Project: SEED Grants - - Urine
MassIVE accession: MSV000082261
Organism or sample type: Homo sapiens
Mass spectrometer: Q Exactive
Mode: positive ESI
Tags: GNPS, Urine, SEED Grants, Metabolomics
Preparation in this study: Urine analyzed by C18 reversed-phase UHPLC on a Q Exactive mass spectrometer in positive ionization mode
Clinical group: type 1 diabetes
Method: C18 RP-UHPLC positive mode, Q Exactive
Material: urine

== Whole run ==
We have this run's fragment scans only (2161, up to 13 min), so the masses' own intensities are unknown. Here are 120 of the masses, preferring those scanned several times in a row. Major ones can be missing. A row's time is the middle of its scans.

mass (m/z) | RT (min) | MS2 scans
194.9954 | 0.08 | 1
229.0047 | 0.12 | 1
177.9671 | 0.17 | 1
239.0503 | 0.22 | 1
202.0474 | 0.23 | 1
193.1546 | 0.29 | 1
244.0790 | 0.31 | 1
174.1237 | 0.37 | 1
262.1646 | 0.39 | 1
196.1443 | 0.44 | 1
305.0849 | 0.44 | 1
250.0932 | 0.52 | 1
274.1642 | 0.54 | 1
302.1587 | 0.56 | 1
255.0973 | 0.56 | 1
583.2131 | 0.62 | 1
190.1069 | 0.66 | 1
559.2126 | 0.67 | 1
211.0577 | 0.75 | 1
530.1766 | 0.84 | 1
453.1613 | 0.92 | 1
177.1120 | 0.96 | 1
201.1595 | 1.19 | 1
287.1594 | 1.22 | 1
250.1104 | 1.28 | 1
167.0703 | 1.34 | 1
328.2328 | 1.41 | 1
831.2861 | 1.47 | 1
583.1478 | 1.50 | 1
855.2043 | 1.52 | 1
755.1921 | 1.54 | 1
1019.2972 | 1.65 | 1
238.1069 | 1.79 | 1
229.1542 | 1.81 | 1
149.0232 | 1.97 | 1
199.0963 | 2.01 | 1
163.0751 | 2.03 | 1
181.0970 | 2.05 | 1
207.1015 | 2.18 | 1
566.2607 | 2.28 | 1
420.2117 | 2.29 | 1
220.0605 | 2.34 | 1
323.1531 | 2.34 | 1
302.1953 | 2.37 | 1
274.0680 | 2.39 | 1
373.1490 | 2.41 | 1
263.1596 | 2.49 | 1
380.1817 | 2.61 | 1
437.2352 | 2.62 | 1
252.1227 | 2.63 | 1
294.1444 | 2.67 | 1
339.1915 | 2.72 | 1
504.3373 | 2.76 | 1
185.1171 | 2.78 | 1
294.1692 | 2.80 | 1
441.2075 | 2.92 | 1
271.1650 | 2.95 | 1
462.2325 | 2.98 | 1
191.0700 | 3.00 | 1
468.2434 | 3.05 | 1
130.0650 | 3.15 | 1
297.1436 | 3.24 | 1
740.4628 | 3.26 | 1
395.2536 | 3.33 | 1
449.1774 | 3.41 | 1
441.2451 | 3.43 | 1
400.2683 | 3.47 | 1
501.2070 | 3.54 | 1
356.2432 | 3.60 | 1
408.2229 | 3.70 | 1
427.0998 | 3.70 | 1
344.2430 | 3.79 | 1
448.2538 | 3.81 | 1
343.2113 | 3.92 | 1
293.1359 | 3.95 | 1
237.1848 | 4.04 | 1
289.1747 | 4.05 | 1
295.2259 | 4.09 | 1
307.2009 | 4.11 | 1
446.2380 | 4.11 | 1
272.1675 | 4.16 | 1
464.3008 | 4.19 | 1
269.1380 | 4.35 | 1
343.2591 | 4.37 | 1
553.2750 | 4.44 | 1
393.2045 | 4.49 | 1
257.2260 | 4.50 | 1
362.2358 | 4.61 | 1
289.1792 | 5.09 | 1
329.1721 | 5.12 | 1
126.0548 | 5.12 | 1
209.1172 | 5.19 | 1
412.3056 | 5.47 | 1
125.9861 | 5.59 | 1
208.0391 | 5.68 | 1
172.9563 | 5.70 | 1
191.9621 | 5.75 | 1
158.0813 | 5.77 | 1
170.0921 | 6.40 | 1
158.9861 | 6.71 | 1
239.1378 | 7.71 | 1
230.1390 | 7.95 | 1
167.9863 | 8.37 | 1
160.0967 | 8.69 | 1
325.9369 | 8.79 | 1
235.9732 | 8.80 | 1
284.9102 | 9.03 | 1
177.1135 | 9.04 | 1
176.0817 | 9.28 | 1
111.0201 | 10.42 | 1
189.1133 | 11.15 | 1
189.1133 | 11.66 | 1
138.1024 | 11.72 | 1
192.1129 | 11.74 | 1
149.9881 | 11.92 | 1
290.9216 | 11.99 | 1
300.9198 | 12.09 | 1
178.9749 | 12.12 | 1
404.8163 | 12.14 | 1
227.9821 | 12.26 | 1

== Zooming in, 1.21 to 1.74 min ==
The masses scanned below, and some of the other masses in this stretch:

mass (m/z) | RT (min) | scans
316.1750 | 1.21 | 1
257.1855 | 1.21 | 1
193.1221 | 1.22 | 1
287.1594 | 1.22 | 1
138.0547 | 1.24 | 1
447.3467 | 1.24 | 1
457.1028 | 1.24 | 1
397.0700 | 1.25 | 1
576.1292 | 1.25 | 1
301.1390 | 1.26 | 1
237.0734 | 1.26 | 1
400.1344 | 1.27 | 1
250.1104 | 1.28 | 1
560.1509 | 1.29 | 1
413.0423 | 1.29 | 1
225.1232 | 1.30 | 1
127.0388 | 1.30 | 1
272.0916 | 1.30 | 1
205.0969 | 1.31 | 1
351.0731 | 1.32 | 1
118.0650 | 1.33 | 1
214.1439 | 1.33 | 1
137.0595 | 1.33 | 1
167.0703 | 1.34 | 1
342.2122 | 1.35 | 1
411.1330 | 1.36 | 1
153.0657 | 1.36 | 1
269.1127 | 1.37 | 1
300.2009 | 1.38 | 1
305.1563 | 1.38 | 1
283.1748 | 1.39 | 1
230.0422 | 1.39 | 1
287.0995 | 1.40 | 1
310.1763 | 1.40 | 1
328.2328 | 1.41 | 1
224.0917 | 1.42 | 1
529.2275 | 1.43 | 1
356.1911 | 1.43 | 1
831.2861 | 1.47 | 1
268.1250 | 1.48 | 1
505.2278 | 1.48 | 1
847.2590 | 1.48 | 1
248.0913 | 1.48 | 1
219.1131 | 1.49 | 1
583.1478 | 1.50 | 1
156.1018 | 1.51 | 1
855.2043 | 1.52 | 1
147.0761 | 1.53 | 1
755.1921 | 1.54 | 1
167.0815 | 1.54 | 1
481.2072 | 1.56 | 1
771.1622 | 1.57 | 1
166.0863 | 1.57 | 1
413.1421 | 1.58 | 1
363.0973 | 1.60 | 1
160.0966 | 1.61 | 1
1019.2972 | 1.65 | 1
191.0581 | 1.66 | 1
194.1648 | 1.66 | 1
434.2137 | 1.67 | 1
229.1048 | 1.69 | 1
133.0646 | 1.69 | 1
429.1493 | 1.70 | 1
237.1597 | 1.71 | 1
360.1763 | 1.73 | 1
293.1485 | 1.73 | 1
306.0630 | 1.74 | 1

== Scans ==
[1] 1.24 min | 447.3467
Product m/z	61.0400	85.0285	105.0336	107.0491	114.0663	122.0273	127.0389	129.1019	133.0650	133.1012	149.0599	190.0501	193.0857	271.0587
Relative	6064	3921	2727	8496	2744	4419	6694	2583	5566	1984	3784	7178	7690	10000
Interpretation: By mass alone: 133.1012 C10H13+, 129.1019 C6H13N2O+, 127.0389 C6H7O3+, 114.0663 C4H8N3O+, 107.0491 C7H7O+, 85.0285 C4H5O2+.

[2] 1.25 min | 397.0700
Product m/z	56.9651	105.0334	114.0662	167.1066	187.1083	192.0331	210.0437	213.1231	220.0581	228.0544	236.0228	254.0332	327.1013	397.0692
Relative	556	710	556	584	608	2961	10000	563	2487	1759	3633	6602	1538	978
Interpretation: Tentative formulas, best first: C16H17N2O8S+, score 0.80. The first would be C16H16N2O8S as [M+H]+. Assuming C16H17N2O8S+: peaks explained: 254.0332 C7H12NO7S+, 236.0228 C7H10NO6S+, 210.0437 C6H12NO5S+, 192.0331 C6H10NO4S+, 105.0334 C7H5O+.

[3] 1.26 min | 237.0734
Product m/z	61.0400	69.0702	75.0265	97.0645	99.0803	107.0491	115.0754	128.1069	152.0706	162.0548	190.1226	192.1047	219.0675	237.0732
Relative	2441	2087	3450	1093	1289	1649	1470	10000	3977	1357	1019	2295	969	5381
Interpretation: Tentative composition C10H14NaO5+. This ion alone may not settle the call. Much of the strong signal is not assigned to this ion.

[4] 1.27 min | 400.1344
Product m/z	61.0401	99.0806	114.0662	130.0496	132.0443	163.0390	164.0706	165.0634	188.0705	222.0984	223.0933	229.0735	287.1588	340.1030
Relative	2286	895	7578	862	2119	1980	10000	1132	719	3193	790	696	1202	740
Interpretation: By mass alone: 130.0496 C5H8NO3+, 114.0662 C4H8N3O+, 99.0806 C6H11O+.

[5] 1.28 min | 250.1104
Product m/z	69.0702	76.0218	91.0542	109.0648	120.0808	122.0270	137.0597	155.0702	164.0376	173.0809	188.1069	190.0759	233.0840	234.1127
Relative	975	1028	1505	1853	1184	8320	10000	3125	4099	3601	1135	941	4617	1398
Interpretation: C10H20NO4S+; most likely C10H19NO4S as [M+H]+. No structure assigned. Class: Carboxylic acids and derivatives. A better scan would help confirm this.
Peak formulas, by exact mass: m/z 69.0702 C5H9+ (C5H11NO4S lost); m/z 76.0218 C2H6NS+ (C8H14O4 lost); m/z 91.0542 C7H7+; m/z 109.0648 C7H9O+; m/z 120.0808 C8H10N+; m/z 122.0270 C3H8NO2S+ (C7H12O2 lost); m/z 137.0597 C8H9O2+; m/z 155.0702 C8H11O3+; m/z 164.0376 C5H10NO3S+ (C5H10O lost); m/z 173.0809 C8H13O4+ (C2H7NS lost); m/z 233.0840 C10H17O4S+ (NH3 lost)
Possible structures for C10H19NO4S [M+H]+ (probability): N-acetylfelinine*, CC(=O)NC(CSC(C)(C)CCO)C(=O)O (14%); CC(=O)NC(CSCCC(C)(C)O)C(=O)O (3%); something else (83%)

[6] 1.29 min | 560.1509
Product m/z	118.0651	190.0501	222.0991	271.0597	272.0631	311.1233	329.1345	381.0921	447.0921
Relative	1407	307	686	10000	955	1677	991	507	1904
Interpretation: Tentative formulas, best first: C25H26N3O12+, score 0.41. By mass alone: 118.0651 C8H8N+.

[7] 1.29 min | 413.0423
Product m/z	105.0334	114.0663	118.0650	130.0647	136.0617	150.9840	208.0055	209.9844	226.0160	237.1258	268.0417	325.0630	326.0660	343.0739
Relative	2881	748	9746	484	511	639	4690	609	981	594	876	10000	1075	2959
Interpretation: Likely iron adduct ion: FeC18H17N2O6+.

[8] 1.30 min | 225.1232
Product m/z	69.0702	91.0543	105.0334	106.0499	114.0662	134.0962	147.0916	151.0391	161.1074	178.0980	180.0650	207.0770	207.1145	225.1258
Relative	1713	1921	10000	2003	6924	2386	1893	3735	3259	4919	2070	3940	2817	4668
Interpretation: Tentative composition C11H17N2O3+.
Peak formulas, by exact mass: m/z 69.0702 C5H9+ (C6H8N2O3 lost); m/z 91.0543 C7H7+ (C4H10N2O3 lost); m/z 105.0334 C7H5O+ (C4H12N2O2 lost); m/z 106.0499 C3H8NO3+ (C8H9N lost); m/z 134.0962 C9H12N+ (C2H5NO3 lost); m/z 147.0916 C9H11N2+ (C2H6O3 lost); m/z 151.0391 C8H7O3+ (C3H10N2 lost); m/z 161.1074 C10H13N2+ (CH2O2 + H2O lost); m/z 180.0650 C9H10NO3+ (C2H7N lost); m/z 225.1258 C11H17N2O3+ precursor
Possible structures for C11H16N2O3 [M+H]+ (probability): Butalbital, C=CCC1(CC(C)C)C(=O)NC(=O)NC1=O (22%); Vinbarbital, CCC=C(C)C1(CC)C(=O)NC(=O)NC1=O (18%); Talbutal, C=CCC1(C(C)CC)C(=O)NC(=O)NC1=O (4%); 5-Allyl-5-butylbarbituric acid, C=CCC1(CCCC)C(=O)NC(=O)NC1=O (4%); something else (52%)

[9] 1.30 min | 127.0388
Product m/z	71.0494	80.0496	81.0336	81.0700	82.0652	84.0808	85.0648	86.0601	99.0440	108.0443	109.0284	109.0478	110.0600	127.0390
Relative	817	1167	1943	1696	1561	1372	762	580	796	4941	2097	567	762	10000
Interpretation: Neutral losses: H2O to 109.0284, CO to 99.0440, CH2O2 to 81.0336. By mass alone: 109.0284 C6H5O2+, 99.0440 C5H7O2+, 81.0336 C5H5O+, 71.0494 C4H7O+.

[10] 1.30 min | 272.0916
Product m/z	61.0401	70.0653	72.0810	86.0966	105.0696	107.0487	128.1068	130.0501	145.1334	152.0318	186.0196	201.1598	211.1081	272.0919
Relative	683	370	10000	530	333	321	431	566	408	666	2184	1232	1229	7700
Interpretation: Elutes with scan 5, and the two masses fit one molecule, C10H19NO4S, as [M+H]+ there and [M+Na]+ here. So this ion is probably C10H19NNaO4S+.
Peak formulas, by exact mass: m/z 72.0810 C4H10N+; m/z 86.0966 C5H12N+ (C5H7NaO4S lost); m/z 128.1068 C7H14NO+ (C3H5NaO3S lost); m/z 130.0501 C5H8NO3+ (C5H11NaOS lost); m/z 152.0318 C5H7NNaO3+ (C5H12OS lost); m/z 186.0196 C5H9NNaO3S+ (C5H10O lost); m/z 272.0919 C10H19NNaO4S+ precursor
Possible structures for C10H19NO4S [M+Na]+ (probability): N-acetylfelinine*, CC(=O)NC(CSC(C)(C)CCO)C(=O)O (28%); CCCCC(O)SCC(NC(C)=O)C(=O)O (in silico) (3%); something else (69%)

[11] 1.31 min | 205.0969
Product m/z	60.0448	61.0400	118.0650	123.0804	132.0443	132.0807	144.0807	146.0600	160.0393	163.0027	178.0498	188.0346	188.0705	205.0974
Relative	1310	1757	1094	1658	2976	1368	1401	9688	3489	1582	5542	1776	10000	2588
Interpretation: Likely Tryptophan, NC(Cc1c[nH]c2ccccc12)C(=O)O (C11H12N2O2, [M+H]+).
Peak formulas, by exact mass: m/z 60.0448 C2H6NO+ (C9H7NO lost); m/z 118.0650 C8H8N+ (piece *c1c[nH]c2ccccc12); m/z 123.0804 C8H11O+ (C3H2N2O lost); m/z 132.0443 C8H6NO+ (C3H7NO lost); m/z 132.0807 C9H10N+ (piece *Cc1c[nH]c2ccccc12); m/z 144.0807 C10H10N+ (CH3NO2 lost); m/z 146.0600 C9H8NO+ (C2H5NO lost); m/z 160.0393 C9H6NO2+ (C2H7N lost); m/z 188.0705 C11H10NO2+ (NH3 lost); m/z 205.0974 C11H13N2O2+ precursor
Possible structures for C11H12N2O2 [M+H]+ (probability): Tryptophan, NC(Cc1c[nH]c2ccccc12)C(=O)O (80%); something else (20%)

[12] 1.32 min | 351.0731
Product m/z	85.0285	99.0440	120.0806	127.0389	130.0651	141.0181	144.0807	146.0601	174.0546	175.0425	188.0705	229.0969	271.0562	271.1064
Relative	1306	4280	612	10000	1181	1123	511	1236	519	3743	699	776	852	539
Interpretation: By mass alone: 144.0807 C10H10N+, 141.0181 C6H5O4+, 130.0651 C9H8N+, 127.0389 C6H7O3+, 120.0806 C8H10N+, 99.0440 C5H7O2+, 85.0285 C4H5O2+.

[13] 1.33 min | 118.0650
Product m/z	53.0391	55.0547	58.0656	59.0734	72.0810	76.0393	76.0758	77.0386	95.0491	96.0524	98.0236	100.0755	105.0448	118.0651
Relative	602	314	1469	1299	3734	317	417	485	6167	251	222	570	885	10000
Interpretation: Tentative composition C8H8N+.

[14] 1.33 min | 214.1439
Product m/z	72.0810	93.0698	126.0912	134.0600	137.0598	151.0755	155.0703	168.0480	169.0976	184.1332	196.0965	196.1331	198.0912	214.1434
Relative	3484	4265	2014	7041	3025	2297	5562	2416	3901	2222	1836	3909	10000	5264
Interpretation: Ion formula C11H20NO3+; adduct and structure open.
Peak formulas, by exact mass: m/z 72.0810 C4H10N+ (C7H10O3 lost); m/z 93.0698 C7H9+ (C4H11NO3 lost); m/z 126.0912 C7H12NO+ (C4H8O2 lost); m/z 134.0600 C8H8NO+; m/z 137.0598 C8H9O2+; m/z 151.0755 C9H11O2+; m/z 155.0703 C8H11O3+ (C3H9N lost); m/z 184.1332 C10H18NO2+ (CH2O lost); m/z 196.1331 C11H18NO2+ (H2O lost); m/z 214.1434 C11H20NO3+ precursor

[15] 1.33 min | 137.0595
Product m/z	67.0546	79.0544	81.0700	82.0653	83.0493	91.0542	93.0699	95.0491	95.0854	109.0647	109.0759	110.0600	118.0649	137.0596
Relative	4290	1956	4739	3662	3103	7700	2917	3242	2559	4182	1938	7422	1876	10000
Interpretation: C8H9O2+; most likely C8H8O2 as [M+H]+. No structure assigned.
Peak formulas, by exact mass: m/z 67.0546 C5H7+ (C3H2O2 lost); m/z 79.0544 C6H7+ (C2H2O2 lost); m/z 81.0700 C6H9+ (C2O2 lost); m/z 83.0493 C5H7O+ (C3H2O lost); m/z 91.0542 C7H7+ (CH2O2 lost); m/z 93.0699 C7H9+ (CO2 lost); m/z 95.0491 C6H7O+ (C2H2O lost); m/z 109.0647 C7H9O+ (CO lost); m/z 137.0596 C8H9O2+ precursor
Possible structures for C8H8O2 [M+H]+ (probability): Phenylacetic acid, O=C(O)Cc1ccccc1 (4%); 4-oxatricyclo[4.2.1.03,7]non-1(8)-en-5-one, O=C1OC2CC3=CC2C1C3 (4%); 7,7a-dihydro-4H-1-benzofuran-2-one, O=C1C=C2CC=CCC2O1 (4%); something else (88%)

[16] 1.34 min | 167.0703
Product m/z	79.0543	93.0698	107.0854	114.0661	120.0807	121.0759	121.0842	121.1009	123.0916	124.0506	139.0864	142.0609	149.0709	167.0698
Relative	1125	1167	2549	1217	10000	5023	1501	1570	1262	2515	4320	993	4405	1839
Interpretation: Neutral losses: C2H2O3 to 93.0698. By mass alone: 124.0506 C5H6N3O+, 121.0759 C7H9N2+, 114.0661 C4H8N3O+, 107.0854 C8H11+, 93.0698 C7H9+, 79.0543 C6H7+.

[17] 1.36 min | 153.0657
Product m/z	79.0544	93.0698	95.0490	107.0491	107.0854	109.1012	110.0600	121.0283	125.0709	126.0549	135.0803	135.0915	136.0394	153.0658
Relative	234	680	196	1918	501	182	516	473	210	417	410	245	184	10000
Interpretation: C7H9N2O2+; most likely C7H8N2O2 as [M+H]+. No structure assigned.

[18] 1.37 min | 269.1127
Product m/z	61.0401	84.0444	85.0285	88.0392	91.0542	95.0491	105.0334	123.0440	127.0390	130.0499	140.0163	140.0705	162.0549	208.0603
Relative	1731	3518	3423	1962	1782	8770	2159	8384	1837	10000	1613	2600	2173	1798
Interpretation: C12H17N2O5+; most likely C12H16N2O5 as [M+H]+. No structure assigned.
Peak formulas, by exact mass: m/z 84.0444 C4H6NO+ (C8H11NO4 lost); m/z 85.0285 C4H5O2+ (C8H12N2O3 lost); m/z 88.0392 C3H6NO2+ (C9H11NO3 lost); m/z 91.0542 C7H7+ (C5H10N2O5 lost); m/z 95.0491 C6H7O+ (C6H10N2O4 lost); m/z 105.0334 C7H5O+ (C5H12N2O4 lost); m/z 123.0440 C7H7O2+ (C5H10N2O3 lost); m/z 127.0390 C6H7O3+ (C6H10N2O2 lost); m/z 130.0499 C5H8NO3+ (C7H9NO2 lost); m/z 140.0705 C7H10NO2+ (C5H7NO3 lost); m/z 162.0549 C9H8NO2+ (C3H9NO3 lost); m/z 208.0603 C10H10NO4+ (C2H7NO lost)

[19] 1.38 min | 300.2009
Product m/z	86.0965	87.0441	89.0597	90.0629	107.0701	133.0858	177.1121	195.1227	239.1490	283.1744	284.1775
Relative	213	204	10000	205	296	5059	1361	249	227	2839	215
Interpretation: Likely Hexaethylene glycol, OCCOCCOCCOCCOCCOCCO (C12H26O7, [M+NH4]+). Class: Organooxygen compounds.
Peak formulas, by exact mass: m/z 89.0597 C4H9O2+ (piece *CCOCCO); m/z 133.0858 C6H13O3+ (piece *CCOCCOCCO); m/z 283.1744 C12H27O7+ (NH3 lost)
Possible structures for C12H26O7 [M+NH4]+ (probability): Hexaethylene glycol, OCCOCCOCCOCCOCCOCCO (76%); something else (24%)

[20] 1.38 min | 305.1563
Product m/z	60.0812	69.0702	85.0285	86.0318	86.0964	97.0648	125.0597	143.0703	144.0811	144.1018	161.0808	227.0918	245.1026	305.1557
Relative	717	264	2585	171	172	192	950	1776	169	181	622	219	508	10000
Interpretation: Appears at about the same time as scan 19, and together they fit one molecule, C12H26O7, as [M+NH4]+ there and [M+Na]+ here. [M+Na]+ of C12H26O7; a weak lead is Hexaethylene glycol, OCCOCCOCCOCCOCCOCCO or something close to it. This ion alone may not settle the call.
Peak formulas, by exact mass: m/z 69.0702 C5H9+; m/z 85.0285 C4H5O2+; m/z 97.0648 C6H9O+; m/z 125.0597 C7H9O2+; m/z 143.0703 C7H11O3+; m/z 161.0808 C7H13O4+; m/z 305.1557 C12H26NaO7+ precursor

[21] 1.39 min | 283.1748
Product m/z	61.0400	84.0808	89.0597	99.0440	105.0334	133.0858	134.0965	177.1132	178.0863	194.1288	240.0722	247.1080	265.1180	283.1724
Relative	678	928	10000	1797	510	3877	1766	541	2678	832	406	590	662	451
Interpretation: Elutes with scan 19, and the two masses fit one molecule, C12H26O7, as [M+NH4]+ there and [M+H]+ here. Tentatively Hexaethylene glycol, OCCOCCOCCOCCOCCOCCO (C12H26O7, [M+H]+). Class: Organooxygen compounds.
Peak formulas, by exact mass: m/z 89.0597 C4H9O2+ (C8H18O5 lost); m/z 99.0440 C5H7O2+; m/z 105.0334 C7H5O+; m/z 133.0858 C6H13O3+ (C6H14O4 lost); m/z 283.1724 C12H27O7+ precursor
Possible structures for C12H26O7 [M+H]+ (probability): Hexaethylene glycol, OCCOCCOCCOCCOCCOCCO (58%); something else (42%)

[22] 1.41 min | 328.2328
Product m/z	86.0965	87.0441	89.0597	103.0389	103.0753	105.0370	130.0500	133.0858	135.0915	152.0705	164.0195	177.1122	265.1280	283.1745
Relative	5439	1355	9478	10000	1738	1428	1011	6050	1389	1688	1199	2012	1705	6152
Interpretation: Tentative composition C14H34NO7+.
Peak formulas, by exact mass: m/z 87.0441 C4H7O2+; m/z 89.0597 C4H9O2+; m/z 103.0389 C4H7O3+; m/z 103.0753 C5H11O2+; m/z 133.0858 C6H13O3+; m/z 152.0705 C8H10NO2+; m/z 177.1122 C8H17O4+; m/z 283.1745 C12H27O7+ (C2H7N lost)

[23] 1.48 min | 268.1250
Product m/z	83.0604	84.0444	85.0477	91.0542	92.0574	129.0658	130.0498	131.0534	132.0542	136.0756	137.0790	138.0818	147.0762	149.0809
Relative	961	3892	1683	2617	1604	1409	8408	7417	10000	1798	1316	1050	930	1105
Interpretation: By mass alone: 149.0809 C6H13O4+, 147.0762 C5H11N2O3+, 130.0498 C5H8NO3+, 129.0658 C5H9N2O2+, 84.0444 C4H6NO+, 83.0604 C4H7N2+.

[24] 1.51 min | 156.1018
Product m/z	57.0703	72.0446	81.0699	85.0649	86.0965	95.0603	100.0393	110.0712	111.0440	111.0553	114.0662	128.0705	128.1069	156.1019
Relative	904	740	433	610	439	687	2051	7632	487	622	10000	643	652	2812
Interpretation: Ion formula C8H14NO2+; adduct and structure open.

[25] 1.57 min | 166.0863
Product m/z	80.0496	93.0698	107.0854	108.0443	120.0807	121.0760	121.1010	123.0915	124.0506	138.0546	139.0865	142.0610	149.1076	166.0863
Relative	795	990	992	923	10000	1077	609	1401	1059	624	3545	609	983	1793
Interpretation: Ion formula C9H12NO2+; adduct and structure open.
Peak formulas, by exact mass: m/z 80.0496 C5H6N+ (C4H6O2 lost); m/z 93.0698 C7H9+ (C2H3NO2 lost); m/z 107.0854 C8H11+ (CHNO2 lost); m/z 108.0443 C6H6NO+ (C3H6O lost); m/z 120.0807 C8H10N+ (CH2O2 lost); m/z 138.0546 C7H8NO2+ (C2H4 lost); m/z 166.0863 C9H12NO2+ precursor
Possible structures (probability): Cinnamic acid, O=C(O)C=Cc1ccccc1 as [M+NH4]+ (22%); Phenylalanine, NC(Cc1ccccc1)C(=O)O as [M+H]+ (5%); something else (73%)

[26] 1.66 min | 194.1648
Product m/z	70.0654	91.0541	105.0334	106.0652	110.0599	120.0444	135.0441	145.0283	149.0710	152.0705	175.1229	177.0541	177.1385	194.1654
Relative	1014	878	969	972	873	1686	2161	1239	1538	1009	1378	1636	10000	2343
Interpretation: Tentative composition C11H20N3+.
Peak formulas, by exact mass: m/z 70.0654 C4H8N+ (C7H12N2 lost); m/z 91.0541 C7H7+ (C4H13N3 lost); m/z 106.0652 C7H8N+ (C4H12N2 lost); m/z 177.1385 C11H17N2+ (NH3 lost); m/z 194.1654 C11H20N3+ precursor

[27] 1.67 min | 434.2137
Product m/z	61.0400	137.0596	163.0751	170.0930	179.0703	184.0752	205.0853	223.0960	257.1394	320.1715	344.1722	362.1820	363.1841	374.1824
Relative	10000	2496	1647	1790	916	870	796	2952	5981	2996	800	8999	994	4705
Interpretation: Unknown.

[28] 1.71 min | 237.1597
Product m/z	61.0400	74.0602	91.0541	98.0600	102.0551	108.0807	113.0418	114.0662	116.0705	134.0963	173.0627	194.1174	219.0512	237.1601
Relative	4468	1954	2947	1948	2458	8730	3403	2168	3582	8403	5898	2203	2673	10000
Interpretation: Tentative composition C13H21N2O2+.
Peak formulas, by exact mass: m/z 74.0602 C3H8NO+ (C10H13NO lost); m/z 91.0541 C7H7+ (C6H14N2O2 lost); m/z 98.0600 C5H8NO+ (C8H13NO lost); m/z 102.0551 C4H8NO2+ (C9H13N lost); m/z 108.0807 C7H10N+ (C6H11NO2 lost); m/z 116.0705 C5H10NO2+ (C8H11N lost); m/z 134.0963 C9H12N+ (C4H9NO2 lost); m/z 194.1174 C11H16NO2+ (C2H5N lost); m/z 237.1601 C13H21N2O2+ precursor

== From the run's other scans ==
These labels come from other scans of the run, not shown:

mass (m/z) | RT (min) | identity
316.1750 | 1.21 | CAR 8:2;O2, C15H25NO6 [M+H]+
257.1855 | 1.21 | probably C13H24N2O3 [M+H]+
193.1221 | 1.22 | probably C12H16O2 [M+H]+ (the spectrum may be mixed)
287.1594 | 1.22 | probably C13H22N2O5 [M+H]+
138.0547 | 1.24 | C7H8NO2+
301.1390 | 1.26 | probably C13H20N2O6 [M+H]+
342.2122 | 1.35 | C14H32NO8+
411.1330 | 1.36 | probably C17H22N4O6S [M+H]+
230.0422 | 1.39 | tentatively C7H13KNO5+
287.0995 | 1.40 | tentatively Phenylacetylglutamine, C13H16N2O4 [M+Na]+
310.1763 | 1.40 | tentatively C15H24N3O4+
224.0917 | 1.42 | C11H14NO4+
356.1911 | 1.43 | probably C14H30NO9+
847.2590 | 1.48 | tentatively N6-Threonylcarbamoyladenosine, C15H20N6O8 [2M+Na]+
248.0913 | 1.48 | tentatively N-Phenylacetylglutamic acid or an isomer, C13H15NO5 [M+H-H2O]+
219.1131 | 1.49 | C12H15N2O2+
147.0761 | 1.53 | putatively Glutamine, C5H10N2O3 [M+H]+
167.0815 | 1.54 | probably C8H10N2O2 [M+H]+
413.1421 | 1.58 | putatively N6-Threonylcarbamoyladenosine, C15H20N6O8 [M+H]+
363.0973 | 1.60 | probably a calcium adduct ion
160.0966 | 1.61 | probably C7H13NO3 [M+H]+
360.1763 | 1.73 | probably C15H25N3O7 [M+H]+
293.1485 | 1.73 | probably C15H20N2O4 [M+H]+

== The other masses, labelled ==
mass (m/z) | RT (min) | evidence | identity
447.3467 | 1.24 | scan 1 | not assigned
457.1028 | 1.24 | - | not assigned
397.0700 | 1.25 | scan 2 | not assigned
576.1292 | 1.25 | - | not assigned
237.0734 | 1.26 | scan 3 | tentatively C10H14NaO5+ (the spectrum may be mixed)
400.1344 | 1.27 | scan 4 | not assigned
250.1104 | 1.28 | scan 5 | probably C10H19NO4S [M+H]+
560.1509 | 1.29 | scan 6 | not assigned
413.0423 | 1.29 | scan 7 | probably an iron adduct ion
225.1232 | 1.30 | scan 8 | tentatively C11H17N2O3+
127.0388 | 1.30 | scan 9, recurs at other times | not assigned (perhaps background, or a peak's tail)
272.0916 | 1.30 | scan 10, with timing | probably [M+Na]+ of the molecule that gives 250.1104 (C10H19NO4S)
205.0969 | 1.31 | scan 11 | likely Tryptophan, C11H12N2O2 [M+H]+
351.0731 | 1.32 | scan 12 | not assigned
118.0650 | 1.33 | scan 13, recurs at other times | tentatively C8H8N+ (perhaps background, or a peak's tail)
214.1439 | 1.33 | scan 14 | C11H20NO3+
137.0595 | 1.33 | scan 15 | probably C8H8O2 [M+H]+
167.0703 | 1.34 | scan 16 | not assigned
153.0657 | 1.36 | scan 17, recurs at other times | probably C7H8N2O2 [M+H]+ (perhaps background, or a peak's tail)
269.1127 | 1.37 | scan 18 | probably C12H16N2O5 [M+H]+
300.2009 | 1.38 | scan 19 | likely Hexaethylene glycol, C12H26O7 [M+NH4]+, usually a lab contaminant
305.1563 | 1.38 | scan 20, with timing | probably [M+Na]+ of the molecule that gives 300.2009 (likely Hexaethylene glycol), usually a lab contaminant
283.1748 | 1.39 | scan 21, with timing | probably [M+H]+ of the molecule that gives 300.2009 (likely Hexaethylene glycol), usually a lab contaminant
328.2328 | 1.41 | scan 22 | tentatively C14H34NO7+
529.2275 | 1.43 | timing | probably [2M+H]+ of the molecule that gives 287.0995 (tentatively Phenylacetylglutamine)
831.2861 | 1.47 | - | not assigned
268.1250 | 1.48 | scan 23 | not assigned
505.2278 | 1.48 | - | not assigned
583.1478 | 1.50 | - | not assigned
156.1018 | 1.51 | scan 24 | probably C8H14NO2+
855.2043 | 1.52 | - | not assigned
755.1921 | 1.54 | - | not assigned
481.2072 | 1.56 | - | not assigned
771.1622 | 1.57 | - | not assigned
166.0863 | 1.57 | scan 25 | C9H12NO2+
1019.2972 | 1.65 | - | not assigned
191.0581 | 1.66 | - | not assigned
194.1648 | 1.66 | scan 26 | tentatively C11H20N3+
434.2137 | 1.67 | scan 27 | not assigned
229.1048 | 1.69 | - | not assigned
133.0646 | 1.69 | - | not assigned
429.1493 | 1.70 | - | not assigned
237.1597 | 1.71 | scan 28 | tentatively C13H21N2O2+
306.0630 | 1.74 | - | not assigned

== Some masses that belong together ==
- At 1.28 min, 2 masses probably come from one molecule, C10H19NO4S: 250.1104 [M+H]+ and 272.0916 [M+Na]+.
- At 1.38 min, 3 masses probably come from one molecule, likely Hexaethylene glycol (C12H26O7), usually a lab contaminant: 300.2009 [M+NH4]+, 283.1748 [M+H]+ and 305.1563 [M+Na]+.
- At 1.40 min, 2 masses probably come from one molecule, tentatively Phenylacetylglutamine (C13H16N2O4): 287.0995 [M+Na]+ and 529.2275 [2M+H]+.